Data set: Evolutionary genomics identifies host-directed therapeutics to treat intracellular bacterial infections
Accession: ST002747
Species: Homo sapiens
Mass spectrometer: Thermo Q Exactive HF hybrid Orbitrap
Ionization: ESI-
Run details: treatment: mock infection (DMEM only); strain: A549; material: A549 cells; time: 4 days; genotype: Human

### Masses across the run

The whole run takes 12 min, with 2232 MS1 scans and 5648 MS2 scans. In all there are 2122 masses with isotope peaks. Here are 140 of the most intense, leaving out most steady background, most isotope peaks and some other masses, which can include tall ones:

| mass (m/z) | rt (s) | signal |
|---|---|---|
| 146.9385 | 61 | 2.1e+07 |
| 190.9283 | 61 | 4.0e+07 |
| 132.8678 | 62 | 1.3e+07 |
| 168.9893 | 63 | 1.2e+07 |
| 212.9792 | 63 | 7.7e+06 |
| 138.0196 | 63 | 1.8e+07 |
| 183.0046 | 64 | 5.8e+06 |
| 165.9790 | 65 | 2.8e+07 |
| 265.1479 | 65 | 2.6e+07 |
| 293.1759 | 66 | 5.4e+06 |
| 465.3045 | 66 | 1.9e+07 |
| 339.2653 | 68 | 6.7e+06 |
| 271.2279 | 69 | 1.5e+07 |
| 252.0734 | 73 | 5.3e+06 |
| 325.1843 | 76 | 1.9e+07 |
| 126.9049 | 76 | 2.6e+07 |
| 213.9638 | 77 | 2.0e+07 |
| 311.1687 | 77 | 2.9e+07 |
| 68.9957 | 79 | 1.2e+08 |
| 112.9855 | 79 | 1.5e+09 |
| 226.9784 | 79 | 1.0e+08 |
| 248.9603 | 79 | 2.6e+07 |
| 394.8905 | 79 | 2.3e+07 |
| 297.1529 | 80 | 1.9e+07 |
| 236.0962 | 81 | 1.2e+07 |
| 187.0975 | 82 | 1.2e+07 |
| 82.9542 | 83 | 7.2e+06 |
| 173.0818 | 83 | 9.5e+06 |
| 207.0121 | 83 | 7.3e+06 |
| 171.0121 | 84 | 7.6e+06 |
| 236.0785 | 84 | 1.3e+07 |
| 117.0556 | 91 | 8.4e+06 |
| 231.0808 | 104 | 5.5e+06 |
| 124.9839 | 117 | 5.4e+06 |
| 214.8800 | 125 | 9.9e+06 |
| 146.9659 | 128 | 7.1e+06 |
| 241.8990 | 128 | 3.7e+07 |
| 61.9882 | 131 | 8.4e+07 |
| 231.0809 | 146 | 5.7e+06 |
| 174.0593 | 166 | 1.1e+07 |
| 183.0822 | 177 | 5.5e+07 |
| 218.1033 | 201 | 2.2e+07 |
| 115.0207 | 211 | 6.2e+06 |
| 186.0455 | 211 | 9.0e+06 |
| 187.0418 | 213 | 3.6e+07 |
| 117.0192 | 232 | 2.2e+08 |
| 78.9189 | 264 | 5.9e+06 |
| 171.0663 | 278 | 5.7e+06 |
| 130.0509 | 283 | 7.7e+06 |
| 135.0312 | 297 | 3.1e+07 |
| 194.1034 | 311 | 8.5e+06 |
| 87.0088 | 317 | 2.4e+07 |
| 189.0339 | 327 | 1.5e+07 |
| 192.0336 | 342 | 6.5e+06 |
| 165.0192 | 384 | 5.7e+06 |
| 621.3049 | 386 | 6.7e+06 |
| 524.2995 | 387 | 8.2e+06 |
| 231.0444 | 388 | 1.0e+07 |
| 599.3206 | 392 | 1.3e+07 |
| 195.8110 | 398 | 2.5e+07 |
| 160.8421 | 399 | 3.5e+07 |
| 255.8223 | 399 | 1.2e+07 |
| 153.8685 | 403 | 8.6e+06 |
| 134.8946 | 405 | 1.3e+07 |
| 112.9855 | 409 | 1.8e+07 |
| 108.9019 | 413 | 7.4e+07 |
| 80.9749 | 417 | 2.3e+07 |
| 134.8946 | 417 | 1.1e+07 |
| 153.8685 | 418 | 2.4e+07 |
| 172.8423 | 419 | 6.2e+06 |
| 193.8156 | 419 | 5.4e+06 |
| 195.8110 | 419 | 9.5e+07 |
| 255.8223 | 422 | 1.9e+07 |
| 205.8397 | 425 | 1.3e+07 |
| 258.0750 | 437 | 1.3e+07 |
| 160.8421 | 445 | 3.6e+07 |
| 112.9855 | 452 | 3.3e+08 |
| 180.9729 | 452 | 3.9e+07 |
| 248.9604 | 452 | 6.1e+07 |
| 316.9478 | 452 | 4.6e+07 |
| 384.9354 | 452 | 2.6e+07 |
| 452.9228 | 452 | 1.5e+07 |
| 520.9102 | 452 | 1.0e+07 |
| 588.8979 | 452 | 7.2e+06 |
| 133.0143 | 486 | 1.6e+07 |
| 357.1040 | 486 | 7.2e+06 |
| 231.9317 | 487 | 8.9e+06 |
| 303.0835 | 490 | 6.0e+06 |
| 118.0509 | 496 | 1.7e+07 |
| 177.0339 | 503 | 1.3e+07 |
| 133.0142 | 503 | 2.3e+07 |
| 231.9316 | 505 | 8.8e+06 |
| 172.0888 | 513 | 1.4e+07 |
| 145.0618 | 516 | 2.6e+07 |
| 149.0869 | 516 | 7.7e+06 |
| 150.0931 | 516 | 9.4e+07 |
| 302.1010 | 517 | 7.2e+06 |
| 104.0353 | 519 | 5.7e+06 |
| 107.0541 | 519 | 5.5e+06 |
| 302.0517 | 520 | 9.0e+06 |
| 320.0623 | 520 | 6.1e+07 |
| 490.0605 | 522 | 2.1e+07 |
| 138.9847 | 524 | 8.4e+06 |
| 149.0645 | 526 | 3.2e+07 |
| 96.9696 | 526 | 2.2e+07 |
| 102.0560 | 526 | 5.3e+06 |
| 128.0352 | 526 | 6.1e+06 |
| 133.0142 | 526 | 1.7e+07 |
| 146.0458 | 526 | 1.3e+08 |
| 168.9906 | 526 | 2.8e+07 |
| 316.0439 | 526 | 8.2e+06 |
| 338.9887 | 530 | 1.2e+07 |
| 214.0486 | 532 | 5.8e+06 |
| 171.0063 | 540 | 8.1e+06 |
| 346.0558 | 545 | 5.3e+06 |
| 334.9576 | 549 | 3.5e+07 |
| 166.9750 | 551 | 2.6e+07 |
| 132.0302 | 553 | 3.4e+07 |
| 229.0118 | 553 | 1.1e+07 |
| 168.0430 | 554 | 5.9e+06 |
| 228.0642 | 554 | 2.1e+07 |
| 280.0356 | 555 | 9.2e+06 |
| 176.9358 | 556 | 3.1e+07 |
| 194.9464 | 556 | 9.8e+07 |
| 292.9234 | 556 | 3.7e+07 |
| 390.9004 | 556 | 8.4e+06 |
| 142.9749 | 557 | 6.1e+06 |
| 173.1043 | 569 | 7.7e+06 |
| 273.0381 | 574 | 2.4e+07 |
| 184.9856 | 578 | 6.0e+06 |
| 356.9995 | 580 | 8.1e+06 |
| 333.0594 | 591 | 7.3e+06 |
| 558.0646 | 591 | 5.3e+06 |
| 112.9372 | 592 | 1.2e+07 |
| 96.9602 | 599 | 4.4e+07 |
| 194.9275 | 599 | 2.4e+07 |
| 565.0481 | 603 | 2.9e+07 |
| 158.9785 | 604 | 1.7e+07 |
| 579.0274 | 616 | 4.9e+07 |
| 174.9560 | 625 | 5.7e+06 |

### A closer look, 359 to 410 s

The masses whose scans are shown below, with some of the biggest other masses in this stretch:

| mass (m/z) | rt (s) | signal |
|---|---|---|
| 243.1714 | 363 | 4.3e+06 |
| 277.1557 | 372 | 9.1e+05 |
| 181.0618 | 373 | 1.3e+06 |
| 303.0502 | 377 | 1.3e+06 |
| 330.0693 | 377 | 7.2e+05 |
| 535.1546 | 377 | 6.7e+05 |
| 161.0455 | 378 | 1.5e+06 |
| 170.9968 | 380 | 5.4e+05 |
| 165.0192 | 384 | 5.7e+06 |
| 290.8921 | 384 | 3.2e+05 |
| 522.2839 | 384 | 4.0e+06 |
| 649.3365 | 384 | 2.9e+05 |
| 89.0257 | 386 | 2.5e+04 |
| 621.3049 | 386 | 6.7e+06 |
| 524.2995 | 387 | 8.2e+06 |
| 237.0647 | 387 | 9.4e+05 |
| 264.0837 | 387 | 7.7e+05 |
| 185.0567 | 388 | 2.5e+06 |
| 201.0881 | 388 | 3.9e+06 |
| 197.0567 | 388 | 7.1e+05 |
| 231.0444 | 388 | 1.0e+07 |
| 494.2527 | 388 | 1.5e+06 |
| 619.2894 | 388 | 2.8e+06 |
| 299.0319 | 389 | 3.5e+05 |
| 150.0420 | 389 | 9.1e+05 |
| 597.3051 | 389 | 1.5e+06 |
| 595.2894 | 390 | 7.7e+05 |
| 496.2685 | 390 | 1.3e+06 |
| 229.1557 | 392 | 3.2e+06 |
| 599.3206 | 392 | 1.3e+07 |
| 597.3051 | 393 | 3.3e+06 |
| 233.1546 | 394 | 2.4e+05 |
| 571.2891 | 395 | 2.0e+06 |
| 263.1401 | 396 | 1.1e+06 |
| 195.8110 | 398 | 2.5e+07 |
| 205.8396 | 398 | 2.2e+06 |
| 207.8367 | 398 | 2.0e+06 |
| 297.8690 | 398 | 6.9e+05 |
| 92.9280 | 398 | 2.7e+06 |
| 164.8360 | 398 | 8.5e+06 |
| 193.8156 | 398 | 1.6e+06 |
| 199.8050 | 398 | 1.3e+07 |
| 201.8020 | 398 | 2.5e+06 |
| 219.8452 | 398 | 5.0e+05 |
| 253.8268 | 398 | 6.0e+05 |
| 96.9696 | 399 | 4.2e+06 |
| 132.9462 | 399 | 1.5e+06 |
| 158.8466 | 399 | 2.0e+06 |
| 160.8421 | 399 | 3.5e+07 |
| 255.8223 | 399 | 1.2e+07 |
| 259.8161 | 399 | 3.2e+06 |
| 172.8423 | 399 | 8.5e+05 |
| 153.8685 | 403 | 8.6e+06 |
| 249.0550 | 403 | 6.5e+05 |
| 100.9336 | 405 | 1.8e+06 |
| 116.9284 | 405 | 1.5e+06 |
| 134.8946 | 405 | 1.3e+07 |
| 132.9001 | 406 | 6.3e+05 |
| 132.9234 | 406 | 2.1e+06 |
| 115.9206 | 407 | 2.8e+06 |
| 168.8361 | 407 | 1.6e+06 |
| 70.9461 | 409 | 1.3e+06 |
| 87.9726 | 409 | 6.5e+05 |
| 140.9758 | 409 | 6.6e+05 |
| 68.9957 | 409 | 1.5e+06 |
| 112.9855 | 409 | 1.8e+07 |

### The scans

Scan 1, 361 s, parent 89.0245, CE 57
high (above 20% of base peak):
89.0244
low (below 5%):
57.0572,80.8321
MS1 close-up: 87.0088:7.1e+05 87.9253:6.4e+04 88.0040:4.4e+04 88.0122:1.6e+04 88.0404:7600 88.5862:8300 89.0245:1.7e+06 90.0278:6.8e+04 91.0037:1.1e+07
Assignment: The ion is C3H5O3-. A better scan would help confirm this.

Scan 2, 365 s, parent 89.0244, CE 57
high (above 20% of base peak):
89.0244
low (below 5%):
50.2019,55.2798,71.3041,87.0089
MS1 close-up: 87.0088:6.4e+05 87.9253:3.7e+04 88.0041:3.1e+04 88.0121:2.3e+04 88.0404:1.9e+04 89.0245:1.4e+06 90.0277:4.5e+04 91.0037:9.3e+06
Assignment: The ion is C3H5O3-. A better scan would help confirm this.

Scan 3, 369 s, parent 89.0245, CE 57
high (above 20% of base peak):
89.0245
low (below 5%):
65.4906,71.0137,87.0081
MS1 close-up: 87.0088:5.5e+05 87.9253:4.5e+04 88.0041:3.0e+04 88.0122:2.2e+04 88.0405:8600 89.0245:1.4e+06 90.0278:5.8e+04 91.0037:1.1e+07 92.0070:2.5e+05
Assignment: The ion is C3H5O3-. A better scan would help confirm this.

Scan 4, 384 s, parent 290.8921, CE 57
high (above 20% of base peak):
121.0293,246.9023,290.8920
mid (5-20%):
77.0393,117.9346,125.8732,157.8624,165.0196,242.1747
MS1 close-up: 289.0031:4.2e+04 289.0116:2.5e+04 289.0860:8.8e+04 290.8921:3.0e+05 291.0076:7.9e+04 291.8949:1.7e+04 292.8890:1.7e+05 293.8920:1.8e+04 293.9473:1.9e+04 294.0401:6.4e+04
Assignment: Neutral losses: CO2 to 246.9023.

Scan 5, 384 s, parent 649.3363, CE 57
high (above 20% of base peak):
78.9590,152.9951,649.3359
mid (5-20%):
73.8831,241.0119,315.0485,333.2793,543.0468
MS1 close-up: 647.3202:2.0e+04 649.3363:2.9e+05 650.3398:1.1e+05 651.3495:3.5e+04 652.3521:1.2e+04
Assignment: Tentatively the lipid LPI 22:3 (C31H55O12P, [M-H]-). Estimated probability 0.85.
Fragment ions: 78.9590: O3P-; 152.9951: C3H6O5P-; 241.0119: C6H10O8P-; 315.0485: C9H16O10P-; 333.2793: C22H37O2-; 649.3359: C31H54O12P- (precursor)

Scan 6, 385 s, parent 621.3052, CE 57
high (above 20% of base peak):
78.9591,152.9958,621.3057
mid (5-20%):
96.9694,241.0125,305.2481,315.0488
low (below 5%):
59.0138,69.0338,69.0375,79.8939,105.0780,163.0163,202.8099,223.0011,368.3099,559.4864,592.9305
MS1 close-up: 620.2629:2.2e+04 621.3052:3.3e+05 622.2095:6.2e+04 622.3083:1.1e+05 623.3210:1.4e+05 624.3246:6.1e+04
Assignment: Level 3: LPI 20:3 | C29H51O12P | [M-H]-.
Fragment ions: 69.0338: C4H5O-; 78.9591: O3P-; 96.9694: H2O4P-; 152.9958: C3H6O5P-; 223.0011: C6H8O7P-; 241.0125: C6H10O8P-; 305.2481: C20H33O2-; 315.0488: C9H16O10P-; 621.3057: C29H50O12P- (precursor)

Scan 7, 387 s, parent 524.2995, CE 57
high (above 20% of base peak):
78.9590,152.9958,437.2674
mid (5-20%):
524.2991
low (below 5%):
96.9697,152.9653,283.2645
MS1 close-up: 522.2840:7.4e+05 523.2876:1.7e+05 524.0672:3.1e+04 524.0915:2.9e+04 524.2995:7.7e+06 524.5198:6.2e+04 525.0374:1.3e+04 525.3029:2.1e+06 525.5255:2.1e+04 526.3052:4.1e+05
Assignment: Probably LPS 18:0, C24H48NO9P, as [M-H]-. Estimated probability 0.85.
Fragment ions: 78.9590: O3P-; 96.9697: H2O4P-; 152.9958: C3H6O5P-; 437.2674: C21H42O7P-; 524.2991: C24H47NO9P- (precursor)

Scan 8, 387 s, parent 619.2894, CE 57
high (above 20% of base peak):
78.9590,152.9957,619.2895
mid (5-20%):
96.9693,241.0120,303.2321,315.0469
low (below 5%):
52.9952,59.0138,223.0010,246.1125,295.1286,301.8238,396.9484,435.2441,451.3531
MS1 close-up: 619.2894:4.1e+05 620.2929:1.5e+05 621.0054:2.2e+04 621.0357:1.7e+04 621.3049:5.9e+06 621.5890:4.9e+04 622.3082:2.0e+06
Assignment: Fragments are those of a lysophosphatidylinositol. Mass fits LPI 20:4, C29H49O12P, as [M-H]-.
Fragment ions: 78.9590: O3P-; 96.9693: H2O4P-; 152.9957: C3H6O5P-; 241.0120: C6H10O8P-; 303.2321: C20H31O2-; 619.2895: C29H48O12P- (precursor)

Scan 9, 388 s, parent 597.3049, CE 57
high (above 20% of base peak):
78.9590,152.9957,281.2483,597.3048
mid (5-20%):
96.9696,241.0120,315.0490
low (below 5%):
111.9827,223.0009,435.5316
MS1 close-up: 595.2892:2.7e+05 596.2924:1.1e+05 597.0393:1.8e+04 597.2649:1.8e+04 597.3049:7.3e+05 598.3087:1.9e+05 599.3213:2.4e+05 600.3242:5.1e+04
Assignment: [M-H]- of LPI 18:1, C27H51O12P (rule-based lipid annotation).
Fragment ions: 78.9590: O3P-; 96.9696: H2O4P-; 152.9957: C3H6O5P-; 223.0009: C6H8O7P-; 241.0120: C6H10O8P-; 281.2483: C18H33O2-; 315.0490: C9H16O10P-; 597.3048: C27H50O12P- (precursor)

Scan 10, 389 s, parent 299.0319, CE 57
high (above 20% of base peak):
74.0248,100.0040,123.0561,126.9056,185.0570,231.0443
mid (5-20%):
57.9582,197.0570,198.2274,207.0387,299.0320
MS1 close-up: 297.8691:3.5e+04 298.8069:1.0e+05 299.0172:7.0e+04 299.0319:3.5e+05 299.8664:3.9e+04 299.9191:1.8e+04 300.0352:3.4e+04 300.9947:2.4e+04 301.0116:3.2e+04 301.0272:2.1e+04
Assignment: Tentatively 2-[(3-acetyl-1,3-thiazolidine-4-carbonyl)amino]acetic acid, CC(=O)N1CSCC1C(=O)NCC(=O)O or a related isomer (C8H12N2O4S, [M-H+HCOONa]-). This ion alone may not settle the call. Estimated probability 0.51.
Fragment ions: 74.0248: C2H4NO2-; 100.0040: C3H2NO3-; 123.0561: C6H7N2O-; 185.0570: C7H9N2O4-; 197.0570: C8H9N2O4-; 207.0387: C7H8N2NaO4-; 231.0443: C8H11N2O4S-; 299.0320: C9H12N2NaO6S- (precursor)

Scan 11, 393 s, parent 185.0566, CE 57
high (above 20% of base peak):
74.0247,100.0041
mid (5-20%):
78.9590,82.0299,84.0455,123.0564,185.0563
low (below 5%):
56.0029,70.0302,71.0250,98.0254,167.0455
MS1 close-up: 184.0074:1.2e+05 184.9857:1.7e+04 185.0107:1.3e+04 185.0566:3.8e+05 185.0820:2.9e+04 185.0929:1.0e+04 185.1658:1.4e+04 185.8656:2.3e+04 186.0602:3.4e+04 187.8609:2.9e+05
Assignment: The ion is C7H9N2O4-. May be an in-source fragment. Estimated probability 1.00.
Fragment ions: 74.0247: C2H4NO2-; 82.0299: C4H4NO-; 84.0455: C4H6NO-; 98.0254: C4H4NO2-; 100.0041: C3H2NO3-; 123.0564: C6H7N2O-; 167.0455: C7H7N2O3-; 185.0563: C7H9N2O4- (precursor)

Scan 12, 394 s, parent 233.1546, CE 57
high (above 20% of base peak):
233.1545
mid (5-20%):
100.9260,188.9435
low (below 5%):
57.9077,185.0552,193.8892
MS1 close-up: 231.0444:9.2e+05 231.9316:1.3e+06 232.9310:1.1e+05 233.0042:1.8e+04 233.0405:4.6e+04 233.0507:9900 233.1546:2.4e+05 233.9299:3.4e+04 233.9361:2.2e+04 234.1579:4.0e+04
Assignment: The ion is C15H21O2-.

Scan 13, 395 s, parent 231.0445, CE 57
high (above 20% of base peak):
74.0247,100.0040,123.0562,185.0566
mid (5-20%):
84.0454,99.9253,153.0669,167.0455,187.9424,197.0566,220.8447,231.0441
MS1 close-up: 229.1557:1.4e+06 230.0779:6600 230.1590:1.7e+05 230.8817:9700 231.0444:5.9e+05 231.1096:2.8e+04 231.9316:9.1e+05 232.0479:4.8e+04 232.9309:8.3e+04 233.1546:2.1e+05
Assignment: Elutes with scan 10, and together they fit one molecule, C8H12N2O4S, as [M-H+HCOONa]- there and [M-H]- here. The ion is then C8H11N2O4S-.
Fragment ions: 74.0247: C2H4NO2-; 84.0454: C4H6NO-; 100.0040: C3H2NO3-; 123.0562: C6H7N2O-; 153.0669: C7H9N2O2-; 167.0455: C7H7N2O3-; 185.0566: C7H9N2O4-; 197.0566: C8H9N2O4-; 231.0441: C8H11N2O4S- (precursor)

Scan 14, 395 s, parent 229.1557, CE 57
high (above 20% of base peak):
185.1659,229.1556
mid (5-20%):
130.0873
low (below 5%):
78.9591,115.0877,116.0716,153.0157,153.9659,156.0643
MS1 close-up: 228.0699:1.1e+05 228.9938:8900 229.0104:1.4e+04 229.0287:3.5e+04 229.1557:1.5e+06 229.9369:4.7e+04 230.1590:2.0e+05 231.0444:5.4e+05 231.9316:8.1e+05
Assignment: Likely formula C11H22N2O3 ([M-H]-, ion C11H21N2O3-). Estimated probability 0.99.
Fragment ions: 115.0877: C5H11N2O-; 116.0716: C5H10NO2-; 130.0873: C6H12NO2-; 185.1659: C10H21N2O-; 229.1556: C11H21N2O3- (precursor)
Possible structures for C11H22N2O3 [M-H]- (probability): 0.24 Valylleucine, CC(C)CC(NC(=O)C(N)C(C)C)C(=O)O; 0.15 ValylIsoleucine, CCC(C)C(NC(=O)C(N)C(C)C)C(=O)O; 0.03 Leucylvaline, CC(C)CC(N)C(=O)NC(C(=O)O)C(C)C; 0.58 not listed

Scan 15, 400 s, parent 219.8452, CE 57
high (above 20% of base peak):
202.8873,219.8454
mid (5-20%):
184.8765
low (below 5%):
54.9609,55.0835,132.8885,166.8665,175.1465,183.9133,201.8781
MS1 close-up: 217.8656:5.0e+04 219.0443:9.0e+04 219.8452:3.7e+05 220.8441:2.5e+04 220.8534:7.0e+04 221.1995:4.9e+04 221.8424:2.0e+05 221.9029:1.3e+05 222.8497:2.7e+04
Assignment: Likely inorganic or metal-containing ion. Estimated probability 0.80.

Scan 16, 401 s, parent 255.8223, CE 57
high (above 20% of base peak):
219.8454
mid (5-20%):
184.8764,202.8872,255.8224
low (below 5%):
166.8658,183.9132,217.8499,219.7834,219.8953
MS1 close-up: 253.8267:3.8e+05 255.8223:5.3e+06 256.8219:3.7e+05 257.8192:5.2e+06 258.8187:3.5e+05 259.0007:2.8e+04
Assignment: Likely inorganic or metal-containing ion. Estimated probability 0.80.

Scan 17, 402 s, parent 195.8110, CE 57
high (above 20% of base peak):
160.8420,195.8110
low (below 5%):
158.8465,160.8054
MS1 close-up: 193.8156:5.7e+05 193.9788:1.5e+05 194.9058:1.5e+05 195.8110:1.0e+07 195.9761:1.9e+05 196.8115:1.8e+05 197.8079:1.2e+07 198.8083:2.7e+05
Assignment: Likely inorganic or metal-containing ion. Estimated probability 0.80.

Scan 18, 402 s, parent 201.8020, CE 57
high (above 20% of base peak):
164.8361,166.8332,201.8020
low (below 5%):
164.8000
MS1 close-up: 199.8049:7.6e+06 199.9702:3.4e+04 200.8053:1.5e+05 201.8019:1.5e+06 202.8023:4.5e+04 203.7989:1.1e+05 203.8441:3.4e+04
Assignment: Likely inorganic or metal-containing ion. A better scan would help confirm this. Estimated probability 0.78.

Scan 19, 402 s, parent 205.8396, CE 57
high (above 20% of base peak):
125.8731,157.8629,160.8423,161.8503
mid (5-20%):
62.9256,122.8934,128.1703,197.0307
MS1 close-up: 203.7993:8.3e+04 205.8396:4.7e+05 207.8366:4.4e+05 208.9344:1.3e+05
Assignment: Likely inorganic or metal-containing ion. Estimated probability 0.80.

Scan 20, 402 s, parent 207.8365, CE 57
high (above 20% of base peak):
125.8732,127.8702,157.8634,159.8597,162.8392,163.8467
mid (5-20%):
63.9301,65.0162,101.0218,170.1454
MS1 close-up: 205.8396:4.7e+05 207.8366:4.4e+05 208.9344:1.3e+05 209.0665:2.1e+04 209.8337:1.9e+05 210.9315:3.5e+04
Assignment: Likely inorganic or metal-containing ion. Estimated probability 0.80.

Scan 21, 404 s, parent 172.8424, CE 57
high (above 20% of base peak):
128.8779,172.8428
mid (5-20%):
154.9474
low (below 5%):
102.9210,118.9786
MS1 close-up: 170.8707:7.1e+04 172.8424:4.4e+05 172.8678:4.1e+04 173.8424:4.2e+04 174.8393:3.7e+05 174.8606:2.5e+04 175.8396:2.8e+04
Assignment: Likely inorganic or metal-containing ion. Estimated probability 0.65.

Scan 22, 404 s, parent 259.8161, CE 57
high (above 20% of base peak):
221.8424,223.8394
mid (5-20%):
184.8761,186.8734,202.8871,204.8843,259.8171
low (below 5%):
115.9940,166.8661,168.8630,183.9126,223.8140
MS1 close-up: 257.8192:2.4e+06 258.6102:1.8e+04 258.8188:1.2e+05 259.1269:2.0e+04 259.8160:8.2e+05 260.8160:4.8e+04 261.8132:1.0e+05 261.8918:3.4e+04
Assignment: Likely inorganic or metal-containing ion. Estimated probability 0.80.

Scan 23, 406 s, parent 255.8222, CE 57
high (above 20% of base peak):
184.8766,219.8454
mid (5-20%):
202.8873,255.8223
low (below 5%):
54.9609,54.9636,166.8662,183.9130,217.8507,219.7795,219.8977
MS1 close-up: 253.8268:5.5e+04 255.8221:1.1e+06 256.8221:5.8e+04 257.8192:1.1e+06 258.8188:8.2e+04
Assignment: Likely inorganic or metal-containing ion. Estimated probability 0.80.

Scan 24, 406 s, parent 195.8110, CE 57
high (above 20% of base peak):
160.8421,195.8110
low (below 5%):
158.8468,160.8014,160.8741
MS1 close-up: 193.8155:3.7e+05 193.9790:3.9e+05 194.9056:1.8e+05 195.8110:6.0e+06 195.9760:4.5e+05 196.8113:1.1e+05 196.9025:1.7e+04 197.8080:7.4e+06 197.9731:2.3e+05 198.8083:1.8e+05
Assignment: Likely inorganic or metal-containing ion. A better scan would help confirm this. Estimated probability 0.78.

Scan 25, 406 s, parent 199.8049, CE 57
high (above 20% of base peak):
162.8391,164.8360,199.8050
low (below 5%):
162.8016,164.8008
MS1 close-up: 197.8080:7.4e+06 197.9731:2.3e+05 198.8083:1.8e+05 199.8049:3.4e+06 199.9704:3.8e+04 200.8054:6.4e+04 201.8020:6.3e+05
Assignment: Likely inorganic or metal-containing ion. A better scan would help confirm this. Estimated probability 0.78.

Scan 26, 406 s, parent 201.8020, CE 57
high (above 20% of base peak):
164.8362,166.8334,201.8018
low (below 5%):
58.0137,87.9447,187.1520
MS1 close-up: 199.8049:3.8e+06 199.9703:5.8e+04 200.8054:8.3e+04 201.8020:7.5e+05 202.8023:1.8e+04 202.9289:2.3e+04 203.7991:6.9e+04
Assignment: Likely inorganic or metal-containing ion. Estimated probability 0.65.

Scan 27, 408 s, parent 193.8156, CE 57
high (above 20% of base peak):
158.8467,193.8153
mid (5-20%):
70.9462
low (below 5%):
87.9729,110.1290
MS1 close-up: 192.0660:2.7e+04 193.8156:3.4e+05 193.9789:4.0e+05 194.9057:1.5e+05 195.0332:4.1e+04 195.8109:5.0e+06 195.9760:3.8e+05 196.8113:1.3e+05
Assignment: Likely inorganic or metal-containing ion. A better scan would help confirm this. Estimated probability 0.78. The spectrum may be mixed.

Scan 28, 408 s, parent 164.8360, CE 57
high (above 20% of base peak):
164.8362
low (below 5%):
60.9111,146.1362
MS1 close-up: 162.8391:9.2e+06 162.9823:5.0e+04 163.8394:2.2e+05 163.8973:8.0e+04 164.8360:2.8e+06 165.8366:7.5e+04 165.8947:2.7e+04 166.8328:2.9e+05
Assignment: Likely inorganic or metal-containing ion. A better scan would help confirm this. Estimated probability 0.78.

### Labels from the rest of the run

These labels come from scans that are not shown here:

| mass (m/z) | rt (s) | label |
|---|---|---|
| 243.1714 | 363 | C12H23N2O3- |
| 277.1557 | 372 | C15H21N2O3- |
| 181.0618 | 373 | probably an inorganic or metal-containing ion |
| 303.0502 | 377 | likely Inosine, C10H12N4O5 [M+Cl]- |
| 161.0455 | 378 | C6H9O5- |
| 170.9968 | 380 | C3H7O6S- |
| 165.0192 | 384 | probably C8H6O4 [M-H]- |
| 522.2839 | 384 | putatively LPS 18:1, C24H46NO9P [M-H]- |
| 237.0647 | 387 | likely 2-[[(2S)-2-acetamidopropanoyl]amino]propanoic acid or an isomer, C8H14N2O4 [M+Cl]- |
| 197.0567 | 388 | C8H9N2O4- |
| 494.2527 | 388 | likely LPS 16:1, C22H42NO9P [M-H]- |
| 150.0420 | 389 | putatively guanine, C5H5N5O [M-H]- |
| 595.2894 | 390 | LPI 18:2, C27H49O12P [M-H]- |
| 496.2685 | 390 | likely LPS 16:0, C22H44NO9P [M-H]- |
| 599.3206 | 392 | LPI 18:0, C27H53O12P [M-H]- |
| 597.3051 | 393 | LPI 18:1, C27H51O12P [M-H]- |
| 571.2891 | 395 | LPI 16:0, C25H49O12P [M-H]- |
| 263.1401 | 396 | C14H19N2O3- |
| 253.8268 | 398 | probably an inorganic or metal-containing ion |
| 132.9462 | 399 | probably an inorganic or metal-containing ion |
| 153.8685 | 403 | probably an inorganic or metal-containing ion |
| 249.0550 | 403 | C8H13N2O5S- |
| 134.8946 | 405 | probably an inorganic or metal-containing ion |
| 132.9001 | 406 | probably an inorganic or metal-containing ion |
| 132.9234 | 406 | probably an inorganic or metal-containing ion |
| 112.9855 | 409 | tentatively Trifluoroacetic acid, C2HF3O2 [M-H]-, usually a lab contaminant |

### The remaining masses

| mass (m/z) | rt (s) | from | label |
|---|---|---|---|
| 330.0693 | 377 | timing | probably [M+NO3]- of the molecule that gives 303.0502 (likely Inosine) |
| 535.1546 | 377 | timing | probably [2M-H]- of the molecule that gives 303.0502 (likely Inosine) |
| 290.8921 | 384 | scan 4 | unknown |
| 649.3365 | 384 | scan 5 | tentatively LPI 22:3, C31H55O12P [M-H]- |
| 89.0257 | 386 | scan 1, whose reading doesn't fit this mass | unknown |
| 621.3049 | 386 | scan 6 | LPI 20:3, C29H51O12P [M-H]- |
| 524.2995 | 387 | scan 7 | likely LPS 18:0, C24H48NO9P [M-H]- |
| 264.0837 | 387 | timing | probably [M+NO3]- of the molecule that gives 237.0647 (C8H14N2O4) |
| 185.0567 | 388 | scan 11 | C7H9N2O4- |
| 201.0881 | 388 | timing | probably [M-H]- of the molecule that gives 237.0647 (C8H14N2O4) |
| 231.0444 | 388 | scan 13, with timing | probably [M-H]- of the molecule that gives 299.0319 (C8H12N2O4S) |
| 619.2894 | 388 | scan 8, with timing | LPI 20:4, C29H49O12P [M-H]-, though it may just be [M+Na-2H]- of the molecule that gives 597.3051 (LPI 18:1) |
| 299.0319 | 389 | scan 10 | tentatively 2-[(3-acetyl-1,3-thiazolidine-4-carbonyl)amino]acetic acid or an isomer, C8H12N2O4S [M-H+HCOONa]- |
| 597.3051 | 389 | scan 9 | LPI 18:1, C27H51O12P [M-H]- |
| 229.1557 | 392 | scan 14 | probably C11H22N2O3 [M-H]- |
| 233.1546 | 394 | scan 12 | probably C15H21O2- |
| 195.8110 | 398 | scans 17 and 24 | probably an inorganic or metal-containing ion |
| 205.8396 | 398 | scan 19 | probably an inorganic or metal-containing ion |
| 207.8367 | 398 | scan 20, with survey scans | probably an isotope peak of 205.8396 |
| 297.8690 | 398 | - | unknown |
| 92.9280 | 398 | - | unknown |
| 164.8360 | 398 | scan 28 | probably an inorganic or metal-containing ion |
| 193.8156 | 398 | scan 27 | probably an inorganic or metal-containing ion |
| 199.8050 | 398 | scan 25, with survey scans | probably an isotope peak of 197.8079 |
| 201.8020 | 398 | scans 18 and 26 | probably an inorganic or metal-containing ion |
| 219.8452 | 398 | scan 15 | probably an inorganic or metal-containing ion |
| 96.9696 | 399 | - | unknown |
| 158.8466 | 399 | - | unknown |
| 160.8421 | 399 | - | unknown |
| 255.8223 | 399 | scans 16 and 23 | probably an inorganic or metal-containing ion |
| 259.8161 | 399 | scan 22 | probably an inorganic or metal-containing ion |
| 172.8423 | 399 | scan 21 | probably an inorganic or metal-containing ion |
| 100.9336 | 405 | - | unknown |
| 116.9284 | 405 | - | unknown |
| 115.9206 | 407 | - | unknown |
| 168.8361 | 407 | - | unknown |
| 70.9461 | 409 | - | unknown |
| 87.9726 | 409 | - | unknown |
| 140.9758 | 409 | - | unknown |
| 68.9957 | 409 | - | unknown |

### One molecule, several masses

- At 377 s, 3 masses probably come from one molecule, likely Inosine (C10H12N4O5): 303.0502 [M+Cl]-, 330.0693 [M+NO3]- and 535.1546 [2M-H]-.
- At 387 s, 3 masses probably come from one molecule, likely 2-[[(2S)-2-acetamidopropanoyl]amino]propanoic acid or an isomer (C8H14N2O4): 237.0647 [M+Cl]-, 201.0881 [M-H]- and 264.0837 [M+NO3]-.
- At 389 s, 2 masses probably come from one molecule, tentatively 2-[(3-acetyl-1,3-thiazolidine-4-carbonyl)amino]acetic acid or an isomer (C8H12N2O4S): 299.0319 [M-H+HCOONa]- and 231.0444 [M-H]-.